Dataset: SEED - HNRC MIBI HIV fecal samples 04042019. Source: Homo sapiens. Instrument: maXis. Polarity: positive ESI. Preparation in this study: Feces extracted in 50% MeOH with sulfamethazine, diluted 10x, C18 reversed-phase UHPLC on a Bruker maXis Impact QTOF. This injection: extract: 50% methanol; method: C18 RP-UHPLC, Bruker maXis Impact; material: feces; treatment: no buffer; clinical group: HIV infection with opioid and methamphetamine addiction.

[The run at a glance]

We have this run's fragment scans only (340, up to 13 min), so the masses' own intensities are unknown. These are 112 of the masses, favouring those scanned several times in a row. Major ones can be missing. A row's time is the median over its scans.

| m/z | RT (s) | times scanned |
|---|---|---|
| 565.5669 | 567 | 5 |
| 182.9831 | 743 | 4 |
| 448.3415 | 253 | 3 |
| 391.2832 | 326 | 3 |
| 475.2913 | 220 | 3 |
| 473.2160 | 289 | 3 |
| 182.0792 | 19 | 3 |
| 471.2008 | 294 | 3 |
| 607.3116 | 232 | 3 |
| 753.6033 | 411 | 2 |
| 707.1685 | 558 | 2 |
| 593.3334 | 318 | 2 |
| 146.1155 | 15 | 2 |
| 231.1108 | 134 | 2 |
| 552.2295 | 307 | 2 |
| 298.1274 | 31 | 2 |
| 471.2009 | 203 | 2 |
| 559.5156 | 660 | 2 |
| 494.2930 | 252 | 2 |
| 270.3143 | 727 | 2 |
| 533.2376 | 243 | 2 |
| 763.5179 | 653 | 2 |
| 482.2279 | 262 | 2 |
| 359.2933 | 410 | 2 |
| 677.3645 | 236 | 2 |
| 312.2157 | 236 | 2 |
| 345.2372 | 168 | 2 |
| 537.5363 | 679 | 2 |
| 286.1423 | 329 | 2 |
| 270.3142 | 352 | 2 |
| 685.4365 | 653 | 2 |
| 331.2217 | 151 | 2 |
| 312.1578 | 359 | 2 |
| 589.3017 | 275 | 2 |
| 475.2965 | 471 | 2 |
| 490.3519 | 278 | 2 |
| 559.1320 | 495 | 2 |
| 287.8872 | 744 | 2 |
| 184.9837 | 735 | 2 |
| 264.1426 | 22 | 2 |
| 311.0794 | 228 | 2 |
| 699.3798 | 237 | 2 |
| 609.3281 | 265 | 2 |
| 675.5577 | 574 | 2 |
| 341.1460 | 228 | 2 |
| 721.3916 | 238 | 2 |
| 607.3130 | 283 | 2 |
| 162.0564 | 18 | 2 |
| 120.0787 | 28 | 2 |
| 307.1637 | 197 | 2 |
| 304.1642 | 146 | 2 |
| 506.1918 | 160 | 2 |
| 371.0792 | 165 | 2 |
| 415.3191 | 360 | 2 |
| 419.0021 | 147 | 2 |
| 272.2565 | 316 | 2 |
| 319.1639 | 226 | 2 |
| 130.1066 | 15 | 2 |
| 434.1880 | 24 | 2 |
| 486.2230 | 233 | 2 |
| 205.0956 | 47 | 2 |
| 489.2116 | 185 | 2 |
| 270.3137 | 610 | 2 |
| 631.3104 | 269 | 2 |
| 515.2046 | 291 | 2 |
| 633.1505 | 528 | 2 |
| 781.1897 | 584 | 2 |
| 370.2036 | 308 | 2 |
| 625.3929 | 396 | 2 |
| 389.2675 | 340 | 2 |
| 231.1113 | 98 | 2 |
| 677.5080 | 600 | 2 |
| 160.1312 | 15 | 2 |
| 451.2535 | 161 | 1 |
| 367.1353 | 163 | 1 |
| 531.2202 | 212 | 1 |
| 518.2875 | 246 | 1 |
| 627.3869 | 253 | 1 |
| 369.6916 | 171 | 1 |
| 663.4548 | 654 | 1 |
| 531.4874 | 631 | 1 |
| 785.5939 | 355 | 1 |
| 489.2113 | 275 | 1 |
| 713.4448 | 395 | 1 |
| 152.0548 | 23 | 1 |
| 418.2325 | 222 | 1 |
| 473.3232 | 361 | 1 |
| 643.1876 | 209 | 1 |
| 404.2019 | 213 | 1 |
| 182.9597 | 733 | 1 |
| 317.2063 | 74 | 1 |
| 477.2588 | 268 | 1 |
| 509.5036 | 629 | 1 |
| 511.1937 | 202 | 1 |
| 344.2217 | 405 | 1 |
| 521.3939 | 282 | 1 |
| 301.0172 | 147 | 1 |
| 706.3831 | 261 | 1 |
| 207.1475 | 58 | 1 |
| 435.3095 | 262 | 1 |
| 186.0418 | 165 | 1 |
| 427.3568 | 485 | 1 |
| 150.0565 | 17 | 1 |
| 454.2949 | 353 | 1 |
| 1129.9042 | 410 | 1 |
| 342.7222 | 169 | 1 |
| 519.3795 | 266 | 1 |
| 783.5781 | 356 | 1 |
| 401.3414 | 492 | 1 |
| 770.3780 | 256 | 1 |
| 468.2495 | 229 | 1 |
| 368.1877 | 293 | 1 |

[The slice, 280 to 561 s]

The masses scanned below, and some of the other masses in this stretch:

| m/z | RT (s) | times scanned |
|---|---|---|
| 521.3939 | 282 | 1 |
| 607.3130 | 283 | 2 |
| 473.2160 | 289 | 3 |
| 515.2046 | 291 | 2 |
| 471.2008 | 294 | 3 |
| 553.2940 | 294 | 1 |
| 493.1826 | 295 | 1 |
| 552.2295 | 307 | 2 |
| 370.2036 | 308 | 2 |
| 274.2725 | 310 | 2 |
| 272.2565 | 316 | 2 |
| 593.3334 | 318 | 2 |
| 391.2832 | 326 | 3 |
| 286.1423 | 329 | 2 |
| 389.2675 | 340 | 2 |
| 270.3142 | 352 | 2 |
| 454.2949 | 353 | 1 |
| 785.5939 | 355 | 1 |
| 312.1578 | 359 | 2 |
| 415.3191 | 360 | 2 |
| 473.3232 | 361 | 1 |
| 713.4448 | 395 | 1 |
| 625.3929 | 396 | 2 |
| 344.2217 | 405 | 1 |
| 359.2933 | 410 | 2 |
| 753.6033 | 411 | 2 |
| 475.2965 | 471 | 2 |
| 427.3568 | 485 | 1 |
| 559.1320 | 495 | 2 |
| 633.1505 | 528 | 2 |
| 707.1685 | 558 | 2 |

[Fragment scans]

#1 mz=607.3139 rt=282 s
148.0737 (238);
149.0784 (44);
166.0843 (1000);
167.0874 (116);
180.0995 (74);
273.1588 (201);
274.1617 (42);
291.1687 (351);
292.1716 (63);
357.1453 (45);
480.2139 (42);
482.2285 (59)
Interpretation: Ion C33H43N4O7+, likely [M+H]+ of C33H42N4O7; structure open. Confidence 0.73. Class: Tetrapyrroles and derivatives.
Peak assignments: 482.2285 C31H32NO4+; 480.2139 C31H30NO4+; 357.1453 C24H21O3+; 180.0995 C10H14NO2+; 166.0843 C9H12NO2+; 148.0737 C9H10NO+

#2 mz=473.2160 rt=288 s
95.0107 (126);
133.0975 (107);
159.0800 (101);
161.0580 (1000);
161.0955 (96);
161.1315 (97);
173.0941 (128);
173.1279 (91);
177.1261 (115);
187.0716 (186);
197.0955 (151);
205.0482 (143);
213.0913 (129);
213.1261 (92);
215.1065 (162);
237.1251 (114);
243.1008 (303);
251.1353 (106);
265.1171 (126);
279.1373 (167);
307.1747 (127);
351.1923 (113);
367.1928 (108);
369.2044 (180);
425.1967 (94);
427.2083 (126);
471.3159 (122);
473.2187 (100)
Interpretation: Tentative composition C26H33O8+. Confidence 0.56.
Peak assignments: 427.2083 C25H31O6+ (loss of CH2O2); 369.2044 C23H29O4+; 351.1923 C23H27O3+; 307.1747 C14H27O7+; 279.1373 C19H19O2+; 265.1171 C18H17O2+; 243.1008 C15H15O3+; 237.1251 C17H17O+; 215.1065 C14H15O2+; 213.1261 C15H17O+; 205.0482 C11H9O4+; 197.0955 C14H13O+; 187.0716 C12H11O2+; 177.1261 C12H17O+; 173.0941 C12H13O+; 161.1315 C12H17+; 161.0955 C11H13O+; 161.0580 C10H9O2+; 159.0800 C11H11O+; 95.0107 C5H3O2+
Chance of each structure for C26H32O8 [M+H]+: CC1(C)OC2CC(=O)OCC23C1CC(O)C1(C)C3CCC2(C)C(c3ccoc3)OC(=O)C3OC321 40%; none of these 60%

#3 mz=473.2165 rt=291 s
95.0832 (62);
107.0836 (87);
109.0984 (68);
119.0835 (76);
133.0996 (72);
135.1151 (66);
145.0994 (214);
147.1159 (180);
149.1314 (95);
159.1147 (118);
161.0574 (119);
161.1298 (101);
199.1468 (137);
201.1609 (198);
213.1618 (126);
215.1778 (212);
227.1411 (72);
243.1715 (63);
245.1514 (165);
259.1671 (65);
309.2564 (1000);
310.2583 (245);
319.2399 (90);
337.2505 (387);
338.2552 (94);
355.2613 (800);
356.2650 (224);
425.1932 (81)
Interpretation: Tentative composition C26H33O8+. A better scan would help confirm this. Confidence 0.72.
Peak assignments: 425.1932 C25H29O6+ (loss of CH4O2); 259.1671 C17H23O2+; 245.1514 C16H21O2+; 243.1715 C17H23O+; 227.1411 C16H19O+; 215.1778 C16H23+; 213.1618 C16H21+; 201.1609 C15H21+; 199.1468 C15H19+; 161.1298 C12H17+; 161.0574 C10H9O2+; 159.1147 C12H15+; 149.1314 C11H17+; 147.1159 C11H15+; 145.0994 C11H13+; 135.1151 C10H15+; 133.0996 C10H13+; 119.0835 C9H11+; 109.0984 C8H13+; 107.0836 C8H11+; 95.0832 C7H11+
Chance of each structure for C26H32O8 [M+H]+: CC1(C)OC2CC(=O)OCC23C1CC(O)C1(C)C3CCC2(C)C(c3ccoc3)OC(=O)C3OC321 25%; none of these 75%

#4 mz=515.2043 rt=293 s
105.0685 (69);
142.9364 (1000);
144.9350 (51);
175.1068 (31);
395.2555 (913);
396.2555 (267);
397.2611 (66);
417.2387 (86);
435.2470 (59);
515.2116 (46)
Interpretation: Tentative composition C29H33ClN2NaO3+. Another ion of the same compound would help confirm this. Much of the strong signal is not assigned to this ion.

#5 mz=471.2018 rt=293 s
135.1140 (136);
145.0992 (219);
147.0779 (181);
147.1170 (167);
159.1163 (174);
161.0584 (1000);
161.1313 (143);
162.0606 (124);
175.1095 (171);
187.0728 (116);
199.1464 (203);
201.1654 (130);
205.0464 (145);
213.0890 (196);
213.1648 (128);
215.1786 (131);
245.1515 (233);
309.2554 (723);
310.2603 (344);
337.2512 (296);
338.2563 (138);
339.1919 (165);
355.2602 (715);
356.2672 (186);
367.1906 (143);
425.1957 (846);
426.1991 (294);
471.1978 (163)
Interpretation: [M+H]+ of C26H30O8; best candidate, uncertain: Limonin, CC1(C)OC2CC(=O)OCC23C1CC(=O)C1(C)C3CCC2(C)C(c3ccoc3)OC(=O)C3OC321. Confidence 0.58. Class: Steroids and steroid derivatives.
Peak assignments: 471.1978 precursor; 339.1919 C22H27O3+; 245.1515 C16H21O2+; 215.1786 C16H23+; 213.0890 C14H13O2+; 205.0464 C11H9O4+; 199.1464 C15H19+; 187.0728 C12H11O2+; 175.1095 C12H15O+; 161.1313 C12H17+; 161.0584 C10H9O2+; 159.1163 C12H15+; 147.0779 C10H11O+; 145.0992 C11H13+; 135.1140 C10H15+
Chance of each structure for C26H30O8 [M+H]+: Limonin, CC1(C)OC2CC(=O)OCC23C1CC(=O)C1(C)C3CCC2(C)C(c3ccoc3)OC(=O)C3OC321 58%; CC1(C)OC2CC(=O)OCC23C1CC(=O)C1(C)C3CCC2(C)C(c3ccco3)OC(=O)C3OC321 4%; CC12COC3C1C(C)(C=CC(=O)O2)C1CCC2(C)C(c4ccoc4)OC(=O)C4OC42C1(C)C3O 3%; none of these 35%

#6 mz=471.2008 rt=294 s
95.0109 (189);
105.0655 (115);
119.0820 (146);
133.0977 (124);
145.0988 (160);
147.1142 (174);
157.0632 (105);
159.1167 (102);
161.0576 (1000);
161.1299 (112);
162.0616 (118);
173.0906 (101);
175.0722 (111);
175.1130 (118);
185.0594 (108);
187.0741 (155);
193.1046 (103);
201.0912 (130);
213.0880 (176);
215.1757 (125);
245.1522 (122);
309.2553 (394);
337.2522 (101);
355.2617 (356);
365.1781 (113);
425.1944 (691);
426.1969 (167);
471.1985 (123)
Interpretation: Tentatively Limonin, CC1(C)OC2CC(=O)OCC23C1CC(=O)C1(C)C3CCC2(C)C(c3ccoc3)OC(=O)C3OC321 or a related isomer (C26H30O8, [M+H]+). Confidence 0.58.
Peak assignments: 471.1985 precursor; 425.1944 C25H29O6+ (loss of CH2O2); 245.1522 C16H21O2+; 215.1757 C16H23+; 213.0880 C14H13O2+; 193.1046 C8H17O5+; 187.0741 C12H11O2+; 185.0594 C12H9O2+; 175.0722 C11H11O2+; 161.1299 C12H17+; 161.0576 C10H9O2+; 159.1167 C12H15+; 157.0632 C11H9O+; 147.1142 C11H15+; 145.0988 C11H13+; 95.0109 C5H3O2+
Chance of each structure for C26H30O8 [M+H]+: Limonin, CC1(C)OC2CC(=O)OCC23C1CC(=O)C1(C)C3CCC2(C)C(c3ccoc3)OC(=O)C3OC321 28%; CC1(O)CC2CC(=O)OCC23C1CC(=O)C1(C)C3CCC2(C)C(c3ccoc3)OC(=O)C3OC321 5%; CC1(C)OC2CC(=O)OCC23C1CC(=O)C1(C)C3CCC2(C)C(c3ccco3)OC(=O)C3OC321 5%; none of these 62%

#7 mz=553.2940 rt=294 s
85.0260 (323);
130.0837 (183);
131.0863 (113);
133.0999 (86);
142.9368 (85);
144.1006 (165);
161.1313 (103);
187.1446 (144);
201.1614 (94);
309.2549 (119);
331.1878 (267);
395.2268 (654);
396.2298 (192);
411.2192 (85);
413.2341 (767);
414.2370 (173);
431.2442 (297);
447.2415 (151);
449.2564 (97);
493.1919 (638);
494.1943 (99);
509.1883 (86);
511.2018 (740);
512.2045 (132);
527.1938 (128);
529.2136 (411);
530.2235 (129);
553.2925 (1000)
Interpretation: Low-mass fragments fit 161.1313 C12H17+, 133.0999 C10H13+. No confident formula. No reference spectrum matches.

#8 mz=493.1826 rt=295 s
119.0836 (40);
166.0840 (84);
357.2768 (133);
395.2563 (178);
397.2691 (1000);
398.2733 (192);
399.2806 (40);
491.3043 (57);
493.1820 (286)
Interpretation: Comes out with scan 5, and together they fit one molecule, C26H30O8, as [M+H]+ there and [M+Na]+ here. So this ion is probably C26H30NaO8+.

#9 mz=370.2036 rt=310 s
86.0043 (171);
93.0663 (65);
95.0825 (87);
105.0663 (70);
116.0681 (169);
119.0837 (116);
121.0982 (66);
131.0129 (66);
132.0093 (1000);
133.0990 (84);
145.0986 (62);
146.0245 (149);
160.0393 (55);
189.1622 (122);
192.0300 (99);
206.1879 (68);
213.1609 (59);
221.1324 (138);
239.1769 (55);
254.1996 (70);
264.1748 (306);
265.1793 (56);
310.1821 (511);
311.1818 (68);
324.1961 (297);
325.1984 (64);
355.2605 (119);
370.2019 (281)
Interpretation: Ion C19H32NO4S+, likely [M+H]+ of C19H31NO4S; structure open. Confidence 0.86. Class: Carboxylic acids and derivatives.
Peak assignments: 370.2019 precursor; 324.1961 C18H30NO2S+ (loss of CH2O2); 310.1821 C17H28NO2S+ (loss of C2H4O2); 264.1748 C16H26NS+; 239.1769 C18H23+; 213.1609 C16H21+; 206.1879 C14H24N+; 192.0300 C6H10NO4S+; 189.1622 C14H21+; 160.0393 C6H10NO2S+; 146.0245 C5H8NO2S+; 145.0986 C11H13+; 133.0990 C10H13+; 132.0093 C4H6NO2S+; 121.0982 C9H13+; 119.0837 C9H11+; 116.0681 C5H10NO2+; 86.0043 C3H4NS+

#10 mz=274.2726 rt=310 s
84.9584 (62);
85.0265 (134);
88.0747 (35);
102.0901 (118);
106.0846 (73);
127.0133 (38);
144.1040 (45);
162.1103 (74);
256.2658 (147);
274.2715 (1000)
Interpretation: Ion C16H36NO2+, likely [M+H]+ of C16H35NO2; structure open.

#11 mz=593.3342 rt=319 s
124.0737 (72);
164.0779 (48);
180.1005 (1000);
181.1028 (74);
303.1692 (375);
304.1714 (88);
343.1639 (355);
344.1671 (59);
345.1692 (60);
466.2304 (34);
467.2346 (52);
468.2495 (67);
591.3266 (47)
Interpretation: [M+H]+ of C33H44N4O6; best candidate, uncertain: Urobilinogen, CCC1=C(C)C(Cc2[nH]c(Cc3[nH]c(CC4NC(=O)C(C)=C4CC)c(C)c3CCC(=O)O)c(CCC(=O)O)c2C)NC1=O. Confidence 0.64. Class: Tetrapyrroles and derivatives.
Peak assignments: 468.2495 C31H34NO3+; 467.2346 C28H35O6+; 180.1005 C10H14NO2+; 124.0737 C7H10NO+
Chance of each structure for C33H44N4O6 [M+H]+: Urobilinogen, CCC1=C(C)C(Cc2[nH]c(Cc3[nH]c(CC4NC(=O)C(C)=C4CC)c(C)c3CCC(=O)O)c(CCC(=O)O)c2C)NC1=O 64%; CCC1=C(C)C(Cc2[nH]c(Cc3[nH]c(CC4NC(=O)C(CC)=C4C)c(C)c3CCC(=O)O)c(CCC(=O)O)c2C)NC1=O 6%; none of these 30%

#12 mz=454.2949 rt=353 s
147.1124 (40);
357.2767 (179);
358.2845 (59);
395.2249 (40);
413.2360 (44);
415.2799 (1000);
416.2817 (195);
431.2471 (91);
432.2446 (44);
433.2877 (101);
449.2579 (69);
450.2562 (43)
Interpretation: Tentative formulas, best first: C25H44NO4S+ 0.12. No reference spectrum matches.

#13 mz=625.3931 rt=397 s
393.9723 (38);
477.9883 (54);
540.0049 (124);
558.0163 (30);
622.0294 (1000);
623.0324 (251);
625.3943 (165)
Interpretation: Tentative composition C32H58NaO10+. Another ion of the same compound would help confirm this. Much of the strong signal is not assigned to this ion.

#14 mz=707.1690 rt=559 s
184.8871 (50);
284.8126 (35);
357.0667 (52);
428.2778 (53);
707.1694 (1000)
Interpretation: Reads as siloxane background ion. A better scan would help confirm this. Confidence 0.93.

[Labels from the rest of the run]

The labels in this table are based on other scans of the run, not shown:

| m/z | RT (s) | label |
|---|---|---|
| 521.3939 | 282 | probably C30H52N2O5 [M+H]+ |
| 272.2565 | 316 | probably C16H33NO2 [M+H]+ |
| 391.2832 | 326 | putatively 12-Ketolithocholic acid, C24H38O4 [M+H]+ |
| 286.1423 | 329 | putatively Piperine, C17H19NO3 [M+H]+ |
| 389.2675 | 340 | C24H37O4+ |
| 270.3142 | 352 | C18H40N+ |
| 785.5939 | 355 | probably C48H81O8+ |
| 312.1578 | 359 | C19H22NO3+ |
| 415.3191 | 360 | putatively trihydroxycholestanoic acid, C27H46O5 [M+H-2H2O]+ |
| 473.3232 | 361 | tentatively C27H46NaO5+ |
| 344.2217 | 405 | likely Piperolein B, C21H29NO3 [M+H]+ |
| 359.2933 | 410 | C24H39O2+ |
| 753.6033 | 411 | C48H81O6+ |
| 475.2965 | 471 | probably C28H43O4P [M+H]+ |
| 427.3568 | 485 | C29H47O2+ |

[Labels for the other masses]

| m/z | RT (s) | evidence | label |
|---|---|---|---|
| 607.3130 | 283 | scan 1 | probably C33H42N4O7 [M+H]+ |
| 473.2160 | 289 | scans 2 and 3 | tentatively C26H33O8+ |
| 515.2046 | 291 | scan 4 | tentatively C29H33ClN2NaO3+ (the spectrum may be mixed) |
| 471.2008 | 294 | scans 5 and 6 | tentatively Limonin, C26H30O8 [M+H]+ |
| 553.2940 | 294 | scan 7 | unassigned |
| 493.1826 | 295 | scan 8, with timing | probably [M+Na]+ of the molecule that gives 471.2008 (tentatively Limonin) |
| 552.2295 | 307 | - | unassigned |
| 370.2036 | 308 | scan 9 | probably C19H31NO4S [M+H]+ |
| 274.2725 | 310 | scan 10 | probably C16H35NO2 [M+H]+ |
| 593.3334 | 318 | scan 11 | tentatively Urobilinogen, C33H44N4O6 [M+H]+ |
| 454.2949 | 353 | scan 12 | unassigned |
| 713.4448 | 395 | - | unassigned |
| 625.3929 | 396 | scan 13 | tentatively C32H58NaO10+ (the spectrum may be mixed) |
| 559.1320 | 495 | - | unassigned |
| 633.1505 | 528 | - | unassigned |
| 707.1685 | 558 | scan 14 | probably a siloxane background ion |

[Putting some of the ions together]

- At 294 s, 2 masses probably come from one molecule, tentatively Limonin (C26H30O8): 471.2008 [M+H]+ and 493.1826 [M+Na]+.